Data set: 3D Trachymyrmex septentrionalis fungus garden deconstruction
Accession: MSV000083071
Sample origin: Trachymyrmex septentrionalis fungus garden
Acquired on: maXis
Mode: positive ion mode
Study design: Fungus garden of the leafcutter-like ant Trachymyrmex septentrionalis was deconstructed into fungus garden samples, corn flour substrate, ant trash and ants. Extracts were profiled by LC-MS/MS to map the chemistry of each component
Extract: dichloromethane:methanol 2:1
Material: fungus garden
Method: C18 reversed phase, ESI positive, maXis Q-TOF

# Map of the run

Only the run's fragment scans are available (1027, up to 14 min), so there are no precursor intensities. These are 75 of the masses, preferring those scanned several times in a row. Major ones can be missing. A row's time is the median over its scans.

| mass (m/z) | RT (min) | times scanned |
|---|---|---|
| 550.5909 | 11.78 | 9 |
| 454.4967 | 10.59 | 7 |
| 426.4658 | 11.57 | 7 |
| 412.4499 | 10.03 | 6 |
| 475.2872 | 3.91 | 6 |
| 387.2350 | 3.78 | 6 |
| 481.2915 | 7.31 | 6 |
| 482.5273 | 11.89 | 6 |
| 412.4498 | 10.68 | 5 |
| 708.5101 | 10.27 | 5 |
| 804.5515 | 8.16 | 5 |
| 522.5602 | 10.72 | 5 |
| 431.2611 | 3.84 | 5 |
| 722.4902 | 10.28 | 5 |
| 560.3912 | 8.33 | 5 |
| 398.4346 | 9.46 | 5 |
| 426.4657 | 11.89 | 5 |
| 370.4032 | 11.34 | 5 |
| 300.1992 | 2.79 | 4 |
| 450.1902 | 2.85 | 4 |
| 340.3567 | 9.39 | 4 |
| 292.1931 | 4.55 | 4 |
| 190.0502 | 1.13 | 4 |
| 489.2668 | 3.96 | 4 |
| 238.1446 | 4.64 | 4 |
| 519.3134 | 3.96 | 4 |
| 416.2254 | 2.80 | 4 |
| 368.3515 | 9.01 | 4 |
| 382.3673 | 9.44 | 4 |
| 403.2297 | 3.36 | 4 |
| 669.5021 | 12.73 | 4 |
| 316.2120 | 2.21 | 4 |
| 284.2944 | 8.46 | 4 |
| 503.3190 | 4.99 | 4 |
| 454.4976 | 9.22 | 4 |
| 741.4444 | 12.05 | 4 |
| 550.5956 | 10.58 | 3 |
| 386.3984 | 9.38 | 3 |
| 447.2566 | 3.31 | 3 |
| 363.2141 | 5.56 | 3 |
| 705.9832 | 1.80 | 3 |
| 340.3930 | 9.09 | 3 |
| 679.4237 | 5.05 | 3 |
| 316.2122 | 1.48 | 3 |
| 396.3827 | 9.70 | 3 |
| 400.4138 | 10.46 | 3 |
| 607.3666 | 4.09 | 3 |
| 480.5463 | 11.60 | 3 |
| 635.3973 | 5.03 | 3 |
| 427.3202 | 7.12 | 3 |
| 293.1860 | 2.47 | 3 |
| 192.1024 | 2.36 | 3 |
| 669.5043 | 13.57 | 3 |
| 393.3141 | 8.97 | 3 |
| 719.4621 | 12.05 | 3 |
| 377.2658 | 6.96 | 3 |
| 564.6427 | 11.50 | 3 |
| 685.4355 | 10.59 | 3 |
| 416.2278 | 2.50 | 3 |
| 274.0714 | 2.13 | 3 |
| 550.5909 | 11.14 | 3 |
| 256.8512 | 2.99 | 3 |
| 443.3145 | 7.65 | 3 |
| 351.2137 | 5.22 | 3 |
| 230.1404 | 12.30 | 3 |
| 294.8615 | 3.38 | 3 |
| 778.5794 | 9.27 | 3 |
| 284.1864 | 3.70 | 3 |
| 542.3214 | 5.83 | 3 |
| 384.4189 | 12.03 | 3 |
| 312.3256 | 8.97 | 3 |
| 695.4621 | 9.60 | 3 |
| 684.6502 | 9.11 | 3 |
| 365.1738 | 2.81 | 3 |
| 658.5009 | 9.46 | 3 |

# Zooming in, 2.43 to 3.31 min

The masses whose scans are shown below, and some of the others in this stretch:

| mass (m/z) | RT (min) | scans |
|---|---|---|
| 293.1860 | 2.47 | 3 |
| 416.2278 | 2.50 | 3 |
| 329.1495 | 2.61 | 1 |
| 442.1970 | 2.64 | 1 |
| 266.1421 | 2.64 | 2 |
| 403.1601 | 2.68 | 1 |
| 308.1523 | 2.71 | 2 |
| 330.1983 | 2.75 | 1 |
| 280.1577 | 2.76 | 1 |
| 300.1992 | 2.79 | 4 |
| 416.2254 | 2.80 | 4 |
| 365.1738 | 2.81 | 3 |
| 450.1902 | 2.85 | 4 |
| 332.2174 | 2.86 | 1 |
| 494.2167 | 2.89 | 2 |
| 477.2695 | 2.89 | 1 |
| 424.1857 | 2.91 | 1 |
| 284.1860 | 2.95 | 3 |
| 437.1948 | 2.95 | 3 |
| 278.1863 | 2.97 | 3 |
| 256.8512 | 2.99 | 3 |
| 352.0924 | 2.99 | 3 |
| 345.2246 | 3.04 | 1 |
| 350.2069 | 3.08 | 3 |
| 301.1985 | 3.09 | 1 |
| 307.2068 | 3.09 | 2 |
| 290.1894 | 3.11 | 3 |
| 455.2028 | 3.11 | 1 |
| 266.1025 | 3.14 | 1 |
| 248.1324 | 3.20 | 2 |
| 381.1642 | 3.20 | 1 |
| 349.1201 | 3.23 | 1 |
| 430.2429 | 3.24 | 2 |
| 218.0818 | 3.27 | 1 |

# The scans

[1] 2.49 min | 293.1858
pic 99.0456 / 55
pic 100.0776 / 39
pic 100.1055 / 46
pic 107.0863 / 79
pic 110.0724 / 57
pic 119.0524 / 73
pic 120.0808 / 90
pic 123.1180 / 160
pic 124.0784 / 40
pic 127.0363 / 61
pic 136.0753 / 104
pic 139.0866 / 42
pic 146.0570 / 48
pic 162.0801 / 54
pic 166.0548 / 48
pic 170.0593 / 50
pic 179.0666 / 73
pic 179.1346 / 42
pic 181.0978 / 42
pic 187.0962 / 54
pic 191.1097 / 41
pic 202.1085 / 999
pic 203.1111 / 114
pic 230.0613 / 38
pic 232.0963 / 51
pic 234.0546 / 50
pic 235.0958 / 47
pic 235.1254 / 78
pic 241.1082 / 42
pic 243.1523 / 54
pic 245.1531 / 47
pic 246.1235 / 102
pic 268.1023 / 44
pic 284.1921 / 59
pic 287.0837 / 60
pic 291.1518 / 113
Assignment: Tentative composition C16H25N2O3+.

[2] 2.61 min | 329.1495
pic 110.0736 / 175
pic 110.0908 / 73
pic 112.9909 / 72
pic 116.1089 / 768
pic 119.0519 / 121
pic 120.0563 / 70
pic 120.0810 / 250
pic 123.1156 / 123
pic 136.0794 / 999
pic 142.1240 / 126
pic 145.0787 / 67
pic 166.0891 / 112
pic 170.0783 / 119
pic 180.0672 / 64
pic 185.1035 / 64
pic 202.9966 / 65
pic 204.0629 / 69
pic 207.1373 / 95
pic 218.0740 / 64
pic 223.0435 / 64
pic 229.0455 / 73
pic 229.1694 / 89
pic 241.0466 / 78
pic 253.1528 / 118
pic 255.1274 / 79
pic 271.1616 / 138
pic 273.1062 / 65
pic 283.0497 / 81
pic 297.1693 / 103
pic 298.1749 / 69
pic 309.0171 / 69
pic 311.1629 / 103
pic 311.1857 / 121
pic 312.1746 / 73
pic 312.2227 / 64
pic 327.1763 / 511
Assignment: Tentative composition C18H21N2O4+. Much of the strong signal is not assigned to this ion.

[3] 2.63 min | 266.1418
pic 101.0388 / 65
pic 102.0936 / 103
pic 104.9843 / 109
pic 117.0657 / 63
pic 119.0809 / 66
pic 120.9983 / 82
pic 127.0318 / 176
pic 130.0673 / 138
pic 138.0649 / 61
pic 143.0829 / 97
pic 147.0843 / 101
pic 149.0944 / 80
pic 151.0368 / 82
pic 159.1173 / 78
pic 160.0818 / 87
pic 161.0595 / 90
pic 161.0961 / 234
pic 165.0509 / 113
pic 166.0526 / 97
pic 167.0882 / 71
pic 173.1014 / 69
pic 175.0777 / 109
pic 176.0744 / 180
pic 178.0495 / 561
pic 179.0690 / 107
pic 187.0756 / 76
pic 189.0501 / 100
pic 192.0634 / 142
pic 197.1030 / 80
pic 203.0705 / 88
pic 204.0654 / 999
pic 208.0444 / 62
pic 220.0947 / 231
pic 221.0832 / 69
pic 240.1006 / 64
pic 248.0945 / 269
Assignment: Fragments with one fitting formula: 159.1173 C12H15+, 101.0388 C8H5+.

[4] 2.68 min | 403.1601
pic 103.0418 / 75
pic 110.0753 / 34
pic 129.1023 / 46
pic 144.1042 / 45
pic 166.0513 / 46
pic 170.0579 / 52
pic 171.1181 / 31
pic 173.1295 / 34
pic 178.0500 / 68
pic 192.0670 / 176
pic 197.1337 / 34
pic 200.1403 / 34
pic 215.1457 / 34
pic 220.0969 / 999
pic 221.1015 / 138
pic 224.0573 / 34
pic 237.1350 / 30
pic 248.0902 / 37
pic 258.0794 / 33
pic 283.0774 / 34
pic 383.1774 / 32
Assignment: Candidate ion formulas, none certain: C19H23N4O6+ 0.17.

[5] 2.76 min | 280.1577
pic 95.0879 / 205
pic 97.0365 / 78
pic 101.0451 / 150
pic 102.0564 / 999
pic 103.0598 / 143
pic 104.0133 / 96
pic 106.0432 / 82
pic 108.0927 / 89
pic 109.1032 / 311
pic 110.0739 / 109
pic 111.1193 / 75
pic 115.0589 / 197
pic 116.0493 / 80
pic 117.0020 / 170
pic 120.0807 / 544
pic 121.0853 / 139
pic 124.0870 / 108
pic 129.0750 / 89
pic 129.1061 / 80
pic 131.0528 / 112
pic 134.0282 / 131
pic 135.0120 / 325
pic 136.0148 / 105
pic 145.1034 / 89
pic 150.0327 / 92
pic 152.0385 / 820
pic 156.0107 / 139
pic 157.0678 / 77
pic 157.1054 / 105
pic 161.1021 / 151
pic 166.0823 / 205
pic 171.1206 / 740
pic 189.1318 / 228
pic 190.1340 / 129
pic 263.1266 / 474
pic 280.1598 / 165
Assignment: Candidate ion formulas, none certain: C12H26NO4S+ 0.65. Top candidate: [M+H]+ of C12H25NO4S. If C12H26NO4S+: fragments: 189.1318 C10H21OS+, 171.1206 C10H19S+, 157.1054 C9H17S+, 152.0385 C4H10NO3S+, 135.0120 C4H7O3S+, 134.0282 C4H8NO2S+, 131.0528 C6H11OS+, 120.0807 C8H10N+, 117.0020 C4H5O2S+, 116.0493 C8H6N+, 115.0589 C6H11S+, 102.0564 C4H8NO2+.

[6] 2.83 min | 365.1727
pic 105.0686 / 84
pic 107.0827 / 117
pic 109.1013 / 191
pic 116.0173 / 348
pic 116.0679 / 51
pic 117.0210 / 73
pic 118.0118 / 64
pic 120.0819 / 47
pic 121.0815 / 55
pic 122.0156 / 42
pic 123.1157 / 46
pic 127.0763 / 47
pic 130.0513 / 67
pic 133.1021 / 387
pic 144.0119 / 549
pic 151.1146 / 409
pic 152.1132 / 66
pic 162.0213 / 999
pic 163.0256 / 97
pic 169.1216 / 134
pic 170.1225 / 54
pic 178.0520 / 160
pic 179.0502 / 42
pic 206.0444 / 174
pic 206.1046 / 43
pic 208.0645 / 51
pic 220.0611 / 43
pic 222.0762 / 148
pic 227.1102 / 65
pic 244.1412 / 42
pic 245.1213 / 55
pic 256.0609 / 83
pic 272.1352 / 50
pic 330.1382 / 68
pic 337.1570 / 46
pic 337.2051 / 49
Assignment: Tentative composition C15H29N2O6S+.

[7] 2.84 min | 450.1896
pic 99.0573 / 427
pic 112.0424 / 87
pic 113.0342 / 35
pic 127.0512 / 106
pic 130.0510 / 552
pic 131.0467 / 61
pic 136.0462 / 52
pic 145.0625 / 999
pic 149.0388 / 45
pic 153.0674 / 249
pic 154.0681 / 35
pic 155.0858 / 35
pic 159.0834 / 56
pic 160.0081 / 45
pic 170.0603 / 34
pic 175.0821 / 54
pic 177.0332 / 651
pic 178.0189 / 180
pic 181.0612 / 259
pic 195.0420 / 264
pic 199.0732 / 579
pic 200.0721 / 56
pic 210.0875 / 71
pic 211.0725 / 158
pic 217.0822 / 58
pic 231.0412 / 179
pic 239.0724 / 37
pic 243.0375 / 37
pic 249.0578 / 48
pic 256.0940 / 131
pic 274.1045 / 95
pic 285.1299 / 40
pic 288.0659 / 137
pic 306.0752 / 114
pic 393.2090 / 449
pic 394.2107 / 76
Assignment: Ion C18H32N3O8S+, likely [M+H]+ of C18H31N3O8S; structure open. Confidence 0.98. Class: Carboxylic acids and derivatives.
Fragment ions: 306.0752 C10H16N3O6S+ (C8H16O2 lost); 288.0659 C10H14N3O5S+ (C8H18O3 lost); 274.1045 C10H16N3O6+ (C8H16O2S lost); 256.0940 C10H14N3O5+ (C8H18O3S lost); 231.0412 C11H7N2O4+; 217.0822 C8H13N2O5+; 211.0725 C9H11N2O4+; 210.0875 C9H12N3O3+; 200.0721 C12H10NO2+; 199.0732 C8H11N2O4+; 195.0420 C8H7N2O4+; 181.0612 C8H9N2O3+; 159.0834 C8H15OS+; 153.0674 C7H9N2O2+; 131.0467 C4H7N2O3+; 130.0510 C5H8NO3+; 127.0512 C5H7N2O2+

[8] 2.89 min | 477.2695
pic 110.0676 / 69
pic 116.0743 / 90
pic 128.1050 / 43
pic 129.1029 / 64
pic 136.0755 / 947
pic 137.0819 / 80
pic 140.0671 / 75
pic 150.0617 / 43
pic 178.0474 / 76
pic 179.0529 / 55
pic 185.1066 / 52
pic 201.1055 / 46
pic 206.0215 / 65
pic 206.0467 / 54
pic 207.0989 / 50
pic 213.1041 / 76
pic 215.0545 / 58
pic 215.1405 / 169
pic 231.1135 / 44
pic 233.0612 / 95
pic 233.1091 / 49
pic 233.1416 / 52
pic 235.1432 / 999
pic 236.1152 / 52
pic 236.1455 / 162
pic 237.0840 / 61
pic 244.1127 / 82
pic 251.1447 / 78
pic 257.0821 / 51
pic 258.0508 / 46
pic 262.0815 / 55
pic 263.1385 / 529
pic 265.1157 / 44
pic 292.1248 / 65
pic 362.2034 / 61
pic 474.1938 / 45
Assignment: Ion C24H37N4O6+, likely [M+H]+ of C24H36N4O6; structure open. Confidence 0.92. Class: Carboxylic acids and derivatives.
Chance of each structure for C24H36N4O6 [M+H]+: CC(C)C(NC(=O)C(N)Cc1ccc(O)cc1)C(=O)NC(C(=O)N1CCCC1C(=O)O)C(C)C (in silico) 19%; none of these 81%
Fragment ions: 265.1157 C8H17N4O6+; 263.1385 C14H19N2O3+; 262.0815 C12H12N3O4+; 258.0508 C12H8N3O4+; 251.1447 C18H19O+; 244.1127 C18H14N+; 237.0840 C6H13N4O6+; 236.1152 C9H18NO6+; 233.1416 C12H17N4O+; 233.1091 C16H13N2+; 233.0612 C16H9O2+; 231.1135 C13H15N2O2+; 215.1405 C10H19N2O3+; 213.1041 C13H13N2O+; 207.0989 C7H15N2O5+; 206.0467 C10H8NO4+; 178.0474 C4H8N3O5+; 136.0755 C8H10NO+; 129.1029 C6H13N2O+

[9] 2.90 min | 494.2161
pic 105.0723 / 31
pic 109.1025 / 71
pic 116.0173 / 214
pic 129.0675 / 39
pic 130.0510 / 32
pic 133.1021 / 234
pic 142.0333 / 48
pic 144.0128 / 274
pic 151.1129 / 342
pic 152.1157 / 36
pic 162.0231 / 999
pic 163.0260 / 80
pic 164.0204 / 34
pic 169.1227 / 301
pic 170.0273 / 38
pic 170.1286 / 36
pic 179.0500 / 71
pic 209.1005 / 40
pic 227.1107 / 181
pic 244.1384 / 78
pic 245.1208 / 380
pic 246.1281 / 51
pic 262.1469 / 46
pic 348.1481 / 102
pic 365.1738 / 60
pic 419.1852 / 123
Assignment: Ion C20H36N3O9S+, likely [M+H]+ of C20H35N3O9S; structure open. Confidence 0.93. Class: Carboxylic acids and derivatives.
Chance of each structure for C20H35N3O9S [M+H]+: NC(CCC(=O)NC(CSC(CCCCCCCO)CC(=O)O)C(=O)NCC(=O)O)C(=O)O (in silico) 18%; none of these 82%
Fragment ions: 419.1852 C18H31N2O7S+ (C2H5NO2 lost); 365.1738 C15H29N2O6S+ (C5H7NO3 lost); 348.1481 C15H26NO6S+ (C5H10N2O3 lost); 262.1469 C12H24NO3S+; 245.1208 C12H21O3S+; 244.1384 C12H22NO2S+; 227.1107 C12H19O2S+; 169.1227 C10H17O2+; 162.0231 C5H8NO3S+; 151.1129 C10H15O+; 144.0128 C5H6NO2S+; 142.0333 C6H8NOS+; 133.1021 C10H13+; 116.0173 C4H6NOS+; 109.1025 C8H13+

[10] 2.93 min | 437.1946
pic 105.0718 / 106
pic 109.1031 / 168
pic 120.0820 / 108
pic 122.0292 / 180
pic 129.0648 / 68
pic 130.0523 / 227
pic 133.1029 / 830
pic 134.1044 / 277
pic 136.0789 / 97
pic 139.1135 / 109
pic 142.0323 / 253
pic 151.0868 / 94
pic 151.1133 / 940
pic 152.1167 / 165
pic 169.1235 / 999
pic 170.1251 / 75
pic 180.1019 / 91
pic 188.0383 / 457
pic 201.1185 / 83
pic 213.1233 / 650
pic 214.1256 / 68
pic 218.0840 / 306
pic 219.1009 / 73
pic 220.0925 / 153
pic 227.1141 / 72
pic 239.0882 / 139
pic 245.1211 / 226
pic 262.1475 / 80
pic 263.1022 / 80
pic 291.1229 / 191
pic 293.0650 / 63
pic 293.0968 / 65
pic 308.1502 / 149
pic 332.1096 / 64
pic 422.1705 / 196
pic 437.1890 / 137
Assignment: Tentative composition C18H33N2O8S+. Confidence 0.80.
Fragment ions: 422.1705 C17H30N2O8S+•; 308.1502 C16H22NO5+; 291.1229 C16H19O5+; 262.1475 C12H24NO3S+ (C6H9NO5 lost); 245.1211 C12H21O3S+ (C6H12N2O5 lost); 227.1141 C8H19O7+; 220.0925 C13H16OS+•; 219.1009 C13H15O3+; 218.0840 C9H16NO3S+; 213.1233 C10H17N2O3+; 188.0383 C7H10NO3S+; 180.1019 C10H14NO2+; 169.1235 C10H17O2+; 151.1133 C10H15O+; 151.0868 C8H11N2O+; 142.0323 C6H8NOS+; 136.0789 C5H14NOS+; 130.0523 C8H6N2+•; 120.0820 C8H10N+

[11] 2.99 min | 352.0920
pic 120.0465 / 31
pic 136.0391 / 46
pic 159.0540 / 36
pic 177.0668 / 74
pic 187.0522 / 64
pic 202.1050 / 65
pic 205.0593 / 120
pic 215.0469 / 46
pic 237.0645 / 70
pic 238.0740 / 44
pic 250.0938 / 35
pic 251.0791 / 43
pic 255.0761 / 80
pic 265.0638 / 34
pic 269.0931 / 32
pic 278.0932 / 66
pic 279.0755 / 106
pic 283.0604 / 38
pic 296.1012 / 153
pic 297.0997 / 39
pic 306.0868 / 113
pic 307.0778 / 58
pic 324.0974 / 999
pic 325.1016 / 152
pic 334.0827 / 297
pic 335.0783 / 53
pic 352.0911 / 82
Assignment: Ion C18H14N3O5+, likely [M+H]+ of C18H13N3O5; structure open. Confidence 0.88.
Fragment ions: 352.0911 C18H14N3O5+ precursor; 334.0827 C18H12N3O4+ (H2O lost); 324.0974 C17H14N3O4+ (CO lost); 306.0868 C17H12N3O3+ (CH2O2 lost); 279.0755 C16H11N2O3+ (C2H3NO2 lost); 278.0932 C16H12N3O2+ (C2H2O3 lost); 255.0761 C14H11N2O3+ (C4H3NO2 lost); 215.0469 C11H7N2O3+ (C7H7NO2 lost); 177.0668 C9H9N2O2+ (C9H5NO3 lost); 136.0391 C7H6NO2+

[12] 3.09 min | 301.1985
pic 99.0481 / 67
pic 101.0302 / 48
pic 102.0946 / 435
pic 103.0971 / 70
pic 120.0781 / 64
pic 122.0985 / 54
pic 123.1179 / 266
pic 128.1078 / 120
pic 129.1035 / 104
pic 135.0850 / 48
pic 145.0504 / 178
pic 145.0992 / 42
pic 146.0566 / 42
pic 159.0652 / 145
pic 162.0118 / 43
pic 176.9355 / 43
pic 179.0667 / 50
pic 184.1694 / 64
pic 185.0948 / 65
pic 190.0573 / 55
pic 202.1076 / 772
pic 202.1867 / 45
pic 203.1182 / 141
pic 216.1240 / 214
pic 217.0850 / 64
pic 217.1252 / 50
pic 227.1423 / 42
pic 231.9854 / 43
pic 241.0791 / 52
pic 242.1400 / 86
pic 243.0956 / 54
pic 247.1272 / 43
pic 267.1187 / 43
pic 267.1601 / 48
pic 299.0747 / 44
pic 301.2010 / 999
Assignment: Fragments with one fitting formula: 123.1179 C9H15+.

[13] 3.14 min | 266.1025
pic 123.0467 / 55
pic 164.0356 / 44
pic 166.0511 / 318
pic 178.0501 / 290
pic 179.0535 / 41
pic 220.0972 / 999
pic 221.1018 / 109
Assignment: Ion C13H16NO5+, likely [M+H]+ of C13H15NO5; structure open. Confidence 0.99. Class: Carboxylic acids and derivatives.
Chance of each structure for C13H15NO5 [M+H]+: CC(C)C(C(=O)O)N1Cc2c(O)cc(O)cc2C1=O (in silico) 13%; Meyeroguilline A, O=C(O)CCCCN1Cc2c(O)cc(O)cc2C1=O 5%; CCCC(C(=O)O)N1Cc2c(O)cc(O)cc2C1=O (in silico) 4%; none of these 78%
Fragment ions: 220.0972 C12H14NO3+ (CH2O2 lost); 178.0501 C9H8NO3+ (C4H8O2 lost); 166.0511 C8H8NO3+ (C5H8O2 lost); 164.0356 C8H6NO3+ (C5H10O2 lost)

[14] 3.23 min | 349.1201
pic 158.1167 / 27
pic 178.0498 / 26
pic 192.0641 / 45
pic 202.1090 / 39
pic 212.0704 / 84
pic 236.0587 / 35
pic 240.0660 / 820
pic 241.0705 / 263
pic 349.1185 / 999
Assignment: Ion C20H17N2O4+, likely [M+H]+ of C20H16N2O4; structure open. Confidence 0.92.
Fragment ions: 349.1185 C20H17N2O4+ precursor; 240.0660 C14H10NO3+ (C6H7NO lost); 212.0704 C13H10NO2+ (C7H7NO2 lost)

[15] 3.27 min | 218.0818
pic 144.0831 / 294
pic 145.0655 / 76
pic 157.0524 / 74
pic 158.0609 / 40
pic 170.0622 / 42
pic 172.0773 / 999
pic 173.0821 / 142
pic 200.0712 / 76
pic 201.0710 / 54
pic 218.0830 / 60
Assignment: Neutral losses: CH2O2 to 172.0773, C2H2O3 to 144.0831. Candidate ion formulas, none certain: C12H12NO3+ 0.94. Top candidate: [M+H]+ of C12H11NO3. If C12H12NO3+: peaks explained: 200.0712 C12H10NO2+, 172.0773 C11H10NO+, 158.0609 C10H8NO+, 145.0655 C10H9O+.

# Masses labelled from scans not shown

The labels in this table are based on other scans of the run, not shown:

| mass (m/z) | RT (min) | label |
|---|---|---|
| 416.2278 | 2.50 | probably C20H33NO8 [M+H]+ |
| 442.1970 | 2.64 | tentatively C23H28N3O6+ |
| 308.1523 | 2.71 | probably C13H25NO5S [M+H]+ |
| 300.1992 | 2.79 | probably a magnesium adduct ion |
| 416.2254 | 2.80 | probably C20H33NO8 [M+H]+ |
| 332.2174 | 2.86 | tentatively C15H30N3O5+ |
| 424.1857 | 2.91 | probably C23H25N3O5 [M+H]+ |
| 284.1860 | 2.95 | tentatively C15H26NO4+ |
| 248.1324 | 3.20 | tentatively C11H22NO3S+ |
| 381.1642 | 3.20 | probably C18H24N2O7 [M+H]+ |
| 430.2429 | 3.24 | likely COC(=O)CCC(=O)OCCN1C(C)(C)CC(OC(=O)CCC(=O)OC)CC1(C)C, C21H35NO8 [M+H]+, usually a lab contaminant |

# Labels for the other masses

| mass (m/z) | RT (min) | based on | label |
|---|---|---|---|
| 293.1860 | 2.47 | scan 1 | tentatively C16H25N2O3+ |
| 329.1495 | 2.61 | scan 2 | tentatively C18H21N2O4+ (the spectrum may be mixed) |
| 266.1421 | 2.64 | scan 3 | no label |
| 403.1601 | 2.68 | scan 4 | no label |
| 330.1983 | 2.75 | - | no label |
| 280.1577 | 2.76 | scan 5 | no label |
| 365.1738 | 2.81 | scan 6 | tentatively C15H29N2O6S+ |
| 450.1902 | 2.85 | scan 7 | probably C18H31N3O8S [M+H]+ |
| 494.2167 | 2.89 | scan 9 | probably C20H35N3O9S [M+H]+ |
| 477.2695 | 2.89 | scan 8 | probably C24H36N4O6 [M+H]+ |
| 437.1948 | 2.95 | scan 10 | tentatively C18H33N2O8S+ |
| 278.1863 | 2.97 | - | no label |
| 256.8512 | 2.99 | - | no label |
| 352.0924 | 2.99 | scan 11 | probably C18H13N3O5 [M+H]+ |
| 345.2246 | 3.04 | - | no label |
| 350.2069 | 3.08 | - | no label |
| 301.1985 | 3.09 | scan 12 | no label |
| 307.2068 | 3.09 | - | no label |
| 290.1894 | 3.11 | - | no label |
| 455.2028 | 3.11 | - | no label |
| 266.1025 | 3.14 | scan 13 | probably C13H15NO5 [M+H]+ |
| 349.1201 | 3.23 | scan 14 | probably C20H16N2O4 [M+H]+ |
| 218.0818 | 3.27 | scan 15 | no label |